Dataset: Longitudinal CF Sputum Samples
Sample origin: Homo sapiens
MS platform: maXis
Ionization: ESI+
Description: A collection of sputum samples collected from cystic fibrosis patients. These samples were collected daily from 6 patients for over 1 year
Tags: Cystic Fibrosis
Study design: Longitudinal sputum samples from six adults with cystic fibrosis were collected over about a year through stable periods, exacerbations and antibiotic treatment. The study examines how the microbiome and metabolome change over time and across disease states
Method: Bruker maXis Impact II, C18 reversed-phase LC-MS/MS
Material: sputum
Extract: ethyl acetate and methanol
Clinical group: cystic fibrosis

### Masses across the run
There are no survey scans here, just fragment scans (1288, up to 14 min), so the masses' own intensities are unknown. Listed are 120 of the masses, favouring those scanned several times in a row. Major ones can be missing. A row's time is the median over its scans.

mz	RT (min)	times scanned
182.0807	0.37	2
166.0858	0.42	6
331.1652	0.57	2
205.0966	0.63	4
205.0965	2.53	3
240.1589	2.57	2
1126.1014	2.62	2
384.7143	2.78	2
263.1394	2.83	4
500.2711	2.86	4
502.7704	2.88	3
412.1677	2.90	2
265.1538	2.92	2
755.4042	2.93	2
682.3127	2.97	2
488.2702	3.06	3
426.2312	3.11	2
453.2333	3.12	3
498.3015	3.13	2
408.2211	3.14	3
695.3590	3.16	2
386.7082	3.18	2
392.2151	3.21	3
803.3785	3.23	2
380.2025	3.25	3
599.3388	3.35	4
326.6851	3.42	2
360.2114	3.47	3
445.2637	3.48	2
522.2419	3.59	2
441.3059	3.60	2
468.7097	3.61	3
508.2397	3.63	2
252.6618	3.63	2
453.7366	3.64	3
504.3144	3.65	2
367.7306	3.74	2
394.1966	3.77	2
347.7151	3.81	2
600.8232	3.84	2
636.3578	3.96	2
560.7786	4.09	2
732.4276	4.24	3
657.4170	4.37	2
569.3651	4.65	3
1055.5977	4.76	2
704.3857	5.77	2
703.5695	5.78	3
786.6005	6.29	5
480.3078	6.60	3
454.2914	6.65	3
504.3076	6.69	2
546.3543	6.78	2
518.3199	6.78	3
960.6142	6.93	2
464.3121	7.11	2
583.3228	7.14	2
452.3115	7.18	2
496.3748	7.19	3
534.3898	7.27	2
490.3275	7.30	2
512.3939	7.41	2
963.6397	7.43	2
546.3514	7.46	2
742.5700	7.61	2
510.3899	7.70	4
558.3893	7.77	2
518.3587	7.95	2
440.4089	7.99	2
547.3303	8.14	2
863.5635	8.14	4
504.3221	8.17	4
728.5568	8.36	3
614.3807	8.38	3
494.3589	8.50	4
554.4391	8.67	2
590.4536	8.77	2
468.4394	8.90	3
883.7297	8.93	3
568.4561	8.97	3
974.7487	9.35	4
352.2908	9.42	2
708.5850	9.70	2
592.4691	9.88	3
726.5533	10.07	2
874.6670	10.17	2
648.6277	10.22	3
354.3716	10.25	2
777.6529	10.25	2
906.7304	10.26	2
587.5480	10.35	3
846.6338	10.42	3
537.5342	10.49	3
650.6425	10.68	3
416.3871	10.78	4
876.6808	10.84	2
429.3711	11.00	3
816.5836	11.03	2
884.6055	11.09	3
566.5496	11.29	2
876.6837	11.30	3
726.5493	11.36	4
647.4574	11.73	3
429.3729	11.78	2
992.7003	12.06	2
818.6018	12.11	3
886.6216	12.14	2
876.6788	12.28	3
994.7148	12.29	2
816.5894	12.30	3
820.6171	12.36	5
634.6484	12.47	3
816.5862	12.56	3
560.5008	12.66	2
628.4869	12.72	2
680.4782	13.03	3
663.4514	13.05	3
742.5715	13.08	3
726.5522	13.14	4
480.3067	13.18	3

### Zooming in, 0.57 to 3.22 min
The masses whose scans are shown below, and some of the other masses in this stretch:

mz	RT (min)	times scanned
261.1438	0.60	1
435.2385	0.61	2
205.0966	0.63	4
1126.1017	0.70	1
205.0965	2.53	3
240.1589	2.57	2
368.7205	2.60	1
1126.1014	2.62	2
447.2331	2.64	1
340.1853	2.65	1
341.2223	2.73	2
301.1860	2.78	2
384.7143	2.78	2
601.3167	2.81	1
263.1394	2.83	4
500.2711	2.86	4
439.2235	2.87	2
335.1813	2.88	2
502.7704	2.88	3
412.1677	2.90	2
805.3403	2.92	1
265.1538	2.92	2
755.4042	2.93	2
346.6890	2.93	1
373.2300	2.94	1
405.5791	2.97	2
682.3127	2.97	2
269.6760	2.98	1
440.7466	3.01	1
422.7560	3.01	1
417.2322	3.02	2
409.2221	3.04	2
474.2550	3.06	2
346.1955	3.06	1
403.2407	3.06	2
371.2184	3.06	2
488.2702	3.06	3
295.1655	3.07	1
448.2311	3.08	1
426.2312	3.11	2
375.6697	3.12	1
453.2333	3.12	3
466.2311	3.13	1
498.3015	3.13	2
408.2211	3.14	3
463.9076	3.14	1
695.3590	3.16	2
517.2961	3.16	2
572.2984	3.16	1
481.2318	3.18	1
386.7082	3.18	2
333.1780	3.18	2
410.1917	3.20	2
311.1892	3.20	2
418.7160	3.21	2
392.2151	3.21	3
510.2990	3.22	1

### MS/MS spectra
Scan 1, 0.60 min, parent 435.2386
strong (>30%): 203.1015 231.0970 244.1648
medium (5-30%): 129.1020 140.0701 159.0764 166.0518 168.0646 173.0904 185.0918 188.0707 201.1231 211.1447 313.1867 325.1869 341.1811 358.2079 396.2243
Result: Small ions: 159.0764 C6H11N2O3+, 140.0701 C7H10NO2+, 129.1020 C6H13N2O+. No formula scored well. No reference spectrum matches.

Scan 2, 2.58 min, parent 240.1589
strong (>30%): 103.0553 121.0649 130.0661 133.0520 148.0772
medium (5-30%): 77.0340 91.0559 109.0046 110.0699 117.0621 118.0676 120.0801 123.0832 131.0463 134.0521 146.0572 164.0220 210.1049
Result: Small ions: 121.0649 C8H9O+, 120.0801 C8H10N+. No formula scored well. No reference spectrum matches.

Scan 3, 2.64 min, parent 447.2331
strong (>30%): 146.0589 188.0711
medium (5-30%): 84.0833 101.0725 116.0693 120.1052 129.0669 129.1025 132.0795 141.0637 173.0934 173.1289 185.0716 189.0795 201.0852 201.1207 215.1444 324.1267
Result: No formula scored well. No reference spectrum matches.

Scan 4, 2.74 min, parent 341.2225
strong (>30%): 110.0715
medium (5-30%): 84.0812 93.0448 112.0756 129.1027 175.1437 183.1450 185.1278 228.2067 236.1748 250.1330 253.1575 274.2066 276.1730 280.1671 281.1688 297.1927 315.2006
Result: Small ions: 112.0756 C6H10NO+, 110.0715 C5H8N3+, 93.0448 C5H5N2+. Possible markers: 110.0715 (histidine immonium). No formula scored well. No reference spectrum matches.

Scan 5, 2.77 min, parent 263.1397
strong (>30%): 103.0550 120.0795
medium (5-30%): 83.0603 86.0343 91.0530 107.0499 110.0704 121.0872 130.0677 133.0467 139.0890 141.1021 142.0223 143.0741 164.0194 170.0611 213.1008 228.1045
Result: Small ions: 141.1021 C7H13N2O+, 83.0603 C4H7N2+. No formula scored well. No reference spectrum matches.

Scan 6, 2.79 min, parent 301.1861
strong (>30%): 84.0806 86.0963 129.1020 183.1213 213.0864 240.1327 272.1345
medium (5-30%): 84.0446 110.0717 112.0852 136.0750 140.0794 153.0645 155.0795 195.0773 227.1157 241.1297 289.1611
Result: Fragment formulas: 213.0864 C9H13N2O4+, 129.1020 C6H13N2O+, 84.0806 C5H10N+. Tentative composition C13H25N4O4+.

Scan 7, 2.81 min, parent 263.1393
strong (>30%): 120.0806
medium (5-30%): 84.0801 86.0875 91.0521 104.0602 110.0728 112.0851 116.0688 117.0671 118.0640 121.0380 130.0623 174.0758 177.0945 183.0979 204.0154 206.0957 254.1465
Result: Likely formula C14H18N2O3 ([M+H]+, ion C14H19N2O3+). This scan alone may not settle the call.

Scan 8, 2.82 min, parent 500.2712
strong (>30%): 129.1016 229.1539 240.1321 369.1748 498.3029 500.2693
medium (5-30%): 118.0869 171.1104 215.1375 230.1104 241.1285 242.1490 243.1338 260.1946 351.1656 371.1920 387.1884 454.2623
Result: Small ions: 129.1016 C6H13N2O+. No formula scored well. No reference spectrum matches.

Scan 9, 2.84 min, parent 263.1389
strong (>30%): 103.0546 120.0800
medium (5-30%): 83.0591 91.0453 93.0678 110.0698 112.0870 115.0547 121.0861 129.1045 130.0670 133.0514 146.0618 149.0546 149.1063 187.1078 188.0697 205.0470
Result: Fragment formulas: 188.0697 C11H10NO2+, 120.0800 C8H10N+, 103.0546 C8H7+. Tentative composition C14H19N2O3+. Class: Carboxylic acids and derivatives.

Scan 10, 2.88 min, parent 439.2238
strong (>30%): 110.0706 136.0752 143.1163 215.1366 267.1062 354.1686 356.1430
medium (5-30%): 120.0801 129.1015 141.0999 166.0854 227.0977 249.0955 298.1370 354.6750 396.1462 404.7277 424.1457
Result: Small ions: 136.0752 C8H10NO+, 129.1015 C6H13N2O+, 120.0801 C8H10N+, 110.0706 C5H8N3+. Possible markers: 136.0752 (tyrosine immonium), 120.0801 (phenylalanine immonium), 110.0706 (histidine immonium). No formula scored well. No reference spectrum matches.

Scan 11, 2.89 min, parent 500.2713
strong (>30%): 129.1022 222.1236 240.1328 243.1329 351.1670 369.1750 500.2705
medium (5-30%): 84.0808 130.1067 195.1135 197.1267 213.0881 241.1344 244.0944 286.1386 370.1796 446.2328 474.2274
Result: Small ions: 129.1022 C6H13N2O+, 84.0808 C5H10N+. No formula scored well. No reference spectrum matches.

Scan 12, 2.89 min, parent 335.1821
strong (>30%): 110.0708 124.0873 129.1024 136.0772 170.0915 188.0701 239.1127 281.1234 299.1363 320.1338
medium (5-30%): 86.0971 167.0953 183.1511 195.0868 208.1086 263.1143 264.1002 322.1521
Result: Small ions: 170.0915 C7H12N3O2+, 129.1024 C6H13N2O+, 110.0708 C5H8N3+. Possible markers: 110.0708 (histidine immonium). No formula scored well. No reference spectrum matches.

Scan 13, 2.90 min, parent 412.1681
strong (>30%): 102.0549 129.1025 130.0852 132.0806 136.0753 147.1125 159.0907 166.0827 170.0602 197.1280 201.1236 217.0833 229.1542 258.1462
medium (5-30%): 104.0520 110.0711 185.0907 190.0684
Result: Small ions: 147.1125 C6H15N2O2+, 136.0753 C8H10NO+, 132.0806 C9H10N+, 110.0711 C5H8N3+, 102.0549 C4H8NO2+. Possible markers: 136.0753 (tyrosine immonium), 110.0711 (histidine immonium). No formula scored well. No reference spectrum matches.

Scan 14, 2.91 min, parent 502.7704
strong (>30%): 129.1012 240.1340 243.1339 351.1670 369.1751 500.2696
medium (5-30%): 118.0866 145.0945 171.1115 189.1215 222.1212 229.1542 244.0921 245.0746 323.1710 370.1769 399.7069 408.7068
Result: No formula scored well. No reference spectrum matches.

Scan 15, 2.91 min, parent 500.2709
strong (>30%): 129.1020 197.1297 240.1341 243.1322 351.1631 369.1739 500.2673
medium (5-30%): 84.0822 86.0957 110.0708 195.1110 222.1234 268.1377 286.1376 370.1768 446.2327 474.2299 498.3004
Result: Tentative composition C22H38N5O8+.

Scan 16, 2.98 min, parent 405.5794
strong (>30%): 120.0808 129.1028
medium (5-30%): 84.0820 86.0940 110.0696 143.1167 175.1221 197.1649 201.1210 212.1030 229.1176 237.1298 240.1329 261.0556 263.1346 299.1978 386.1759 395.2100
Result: Small ions: 120.0808 C8H10N+. Possible markers: 120.0808 (phenylalanine immonium). No formula scored well. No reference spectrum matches.

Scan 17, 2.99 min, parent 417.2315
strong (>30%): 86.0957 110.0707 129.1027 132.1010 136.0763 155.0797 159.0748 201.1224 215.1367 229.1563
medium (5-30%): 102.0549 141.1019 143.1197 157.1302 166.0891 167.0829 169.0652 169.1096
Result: Small ions: 141.1019 C7H13N2O+, 110.0707 C5H8N3+, 102.0549 C4H8NO2+. Possible markers: 110.0707 (histidine immonium). No formula scored well. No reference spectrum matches.

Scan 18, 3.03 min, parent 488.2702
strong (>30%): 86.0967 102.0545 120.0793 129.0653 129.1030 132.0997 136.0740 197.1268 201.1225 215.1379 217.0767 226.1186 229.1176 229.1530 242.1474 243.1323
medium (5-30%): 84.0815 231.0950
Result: Likely formula C21H37N5O8 ([M+H]+, ion C21H38N5O8+). This scan alone may not settle the call.

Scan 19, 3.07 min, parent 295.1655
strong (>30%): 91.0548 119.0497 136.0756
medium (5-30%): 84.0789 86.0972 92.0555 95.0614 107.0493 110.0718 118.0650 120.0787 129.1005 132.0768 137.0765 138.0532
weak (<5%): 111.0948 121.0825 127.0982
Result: [M+H]+ of C15H22N2O4; probably H-Tyr-Leu-OH, CC(C)CC(NC(=O)C(N)Cc1ccc(O)cc1)C(=O)O or a near isomer. Class: Carboxylic acids and derivatives. This scan alone may not settle the call.
Chance of each structure for C15H22N2O4 [M+H]+:
  H-Tyr-Leu-OH, CC(C)CC(NC(=O)C(N)Cc1ccc(O)cc1)C(=O)O (33%)
  H-Tyr-Ile-OH, CCC(C)C(NC(=O)C(N)Cc1ccc(O)cc1)C(=O)O (8%)
  something else (59%)

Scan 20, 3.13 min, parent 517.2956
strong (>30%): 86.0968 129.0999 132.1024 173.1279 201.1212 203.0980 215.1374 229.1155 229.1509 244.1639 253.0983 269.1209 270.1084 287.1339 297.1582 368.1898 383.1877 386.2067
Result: Likely formula C22H40N6O8 ([M+H]+, ion C22H41N6O8+). This scan alone may not settle the call.

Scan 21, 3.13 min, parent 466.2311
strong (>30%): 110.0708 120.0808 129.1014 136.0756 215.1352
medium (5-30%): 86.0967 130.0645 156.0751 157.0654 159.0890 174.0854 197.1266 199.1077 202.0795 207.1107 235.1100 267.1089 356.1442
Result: Small ions: 136.0756 C8H10NO+, 130.0645 C9H8N+, 120.0808 C8H10N+, 110.0708 C5H8N3+, 86.0967 C5H12N+. Possible markers: 136.0756 (tyrosine immonium), 130.0645 (indole methylene), 120.0808 (phenylalanine immonium). No formula scored well. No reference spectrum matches.

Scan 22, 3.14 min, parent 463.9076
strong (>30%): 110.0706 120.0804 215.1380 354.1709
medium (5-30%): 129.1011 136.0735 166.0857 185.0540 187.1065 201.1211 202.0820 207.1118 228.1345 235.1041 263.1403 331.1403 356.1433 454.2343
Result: Small ions: 120.0804 C8H10N+, 110.0706 C5H8N3+. Possible markers: 120.0804 (phenylalanine immonium), 110.0706 (histidine immonium). No formula scored well. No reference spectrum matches.

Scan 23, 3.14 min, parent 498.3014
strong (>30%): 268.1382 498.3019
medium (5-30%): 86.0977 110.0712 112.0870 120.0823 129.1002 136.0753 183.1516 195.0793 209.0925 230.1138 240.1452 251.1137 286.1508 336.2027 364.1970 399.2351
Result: Likely formula C22H39N7O6 ([M+H]+, ion C22H40N7O6+).
Chance of each structure for C22H39N7O6 [M+H]+:
  CC(C)CC(NC(=O)C(CCCNC(=N)N)NC(=O)C1CCC(=O)N1)C(=O)NC(C(=O)O)C(C)C (in silico) (12%)
  CCC(C)C(NC(=O)C(CCCNC(=N)N)NC(=O)C1CCC(=O)N1)C(=O)NC(C(=O)O)C(C)C (in silico) (5%)
  something else (83%)

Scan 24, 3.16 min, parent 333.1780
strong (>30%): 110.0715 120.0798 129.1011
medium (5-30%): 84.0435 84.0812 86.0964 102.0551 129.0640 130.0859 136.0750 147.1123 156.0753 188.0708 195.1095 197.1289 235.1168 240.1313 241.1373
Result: Tentative composition C16H26N2NaO4+. This ion alone may not settle the call.

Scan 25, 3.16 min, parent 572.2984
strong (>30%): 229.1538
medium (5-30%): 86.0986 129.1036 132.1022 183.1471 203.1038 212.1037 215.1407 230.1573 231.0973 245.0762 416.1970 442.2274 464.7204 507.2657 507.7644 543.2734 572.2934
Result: No formula scored well. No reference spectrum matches.

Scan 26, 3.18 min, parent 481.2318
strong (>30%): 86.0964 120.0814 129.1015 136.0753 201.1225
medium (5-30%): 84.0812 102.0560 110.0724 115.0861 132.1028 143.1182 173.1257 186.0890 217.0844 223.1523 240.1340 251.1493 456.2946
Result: Small ions: 136.0753 C8H10NO+, 129.1015 C6H13N2O+, 115.0861 C5H11N2O+, 86.0964 C5H12N+. Possible markers: 136.0753 (tyrosine immonium), 86.0964 (leucine or isoleucine immonium). No formula scored well. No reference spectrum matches.

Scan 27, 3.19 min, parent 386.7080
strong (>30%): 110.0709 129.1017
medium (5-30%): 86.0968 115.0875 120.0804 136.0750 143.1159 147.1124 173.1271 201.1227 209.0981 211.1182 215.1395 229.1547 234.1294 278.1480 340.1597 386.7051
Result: Small ions: 147.1124 C6H15N2O2+, 136.0750 C8H10NO+, 129.1017 C6H13N2O+, 120.0804 C8H10N+, 110.0709 C5H8N3+. Possible markers: 136.0750 (tyrosine immonium), 120.0804 (phenylalanine immonium), 110.0709 (histidine immonium). No formula scored well. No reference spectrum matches.

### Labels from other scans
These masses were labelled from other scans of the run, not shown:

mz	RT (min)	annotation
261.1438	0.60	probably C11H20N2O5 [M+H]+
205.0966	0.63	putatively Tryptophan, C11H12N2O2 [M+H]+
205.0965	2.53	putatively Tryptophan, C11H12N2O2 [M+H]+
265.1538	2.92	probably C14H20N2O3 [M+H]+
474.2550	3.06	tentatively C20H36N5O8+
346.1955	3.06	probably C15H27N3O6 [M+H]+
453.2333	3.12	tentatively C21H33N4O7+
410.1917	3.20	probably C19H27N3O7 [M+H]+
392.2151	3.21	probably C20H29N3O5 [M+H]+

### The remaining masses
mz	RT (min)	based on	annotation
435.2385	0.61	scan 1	unknown
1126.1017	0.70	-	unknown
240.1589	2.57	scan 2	unknown
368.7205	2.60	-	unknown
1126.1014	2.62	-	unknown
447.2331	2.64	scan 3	unknown
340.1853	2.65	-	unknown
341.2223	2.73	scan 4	unknown
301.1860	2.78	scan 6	tentatively C13H25N4O4+
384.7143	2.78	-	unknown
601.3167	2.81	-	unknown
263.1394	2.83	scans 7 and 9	probably C14H18N2O3 [M+H]+
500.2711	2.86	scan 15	tentatively C22H38N5O8+
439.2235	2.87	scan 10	unknown
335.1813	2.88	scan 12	unknown
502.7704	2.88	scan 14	unknown
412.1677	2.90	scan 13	unknown
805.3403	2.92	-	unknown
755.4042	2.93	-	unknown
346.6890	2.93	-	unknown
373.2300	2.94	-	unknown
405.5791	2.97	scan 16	unknown
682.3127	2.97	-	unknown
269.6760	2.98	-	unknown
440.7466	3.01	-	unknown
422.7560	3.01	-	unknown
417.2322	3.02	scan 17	unknown
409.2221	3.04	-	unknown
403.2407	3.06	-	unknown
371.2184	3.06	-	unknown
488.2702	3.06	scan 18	probably C21H37N5O8 [M+H]+
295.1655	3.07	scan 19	likely H-Tyr-Leu-OH or an isomer, C15H22N2O4 [M+H]+
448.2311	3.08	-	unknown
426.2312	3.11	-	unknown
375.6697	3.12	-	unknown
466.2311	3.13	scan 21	unknown
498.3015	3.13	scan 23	probably C22H39N7O6 [M+H]+
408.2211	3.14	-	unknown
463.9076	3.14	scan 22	unknown
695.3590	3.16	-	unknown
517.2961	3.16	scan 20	probably C22H40N6O8 [M+H]+
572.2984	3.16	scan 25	unknown
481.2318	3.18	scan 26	unknown
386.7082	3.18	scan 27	unknown
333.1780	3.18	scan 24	tentatively C16H26N2NaO4+
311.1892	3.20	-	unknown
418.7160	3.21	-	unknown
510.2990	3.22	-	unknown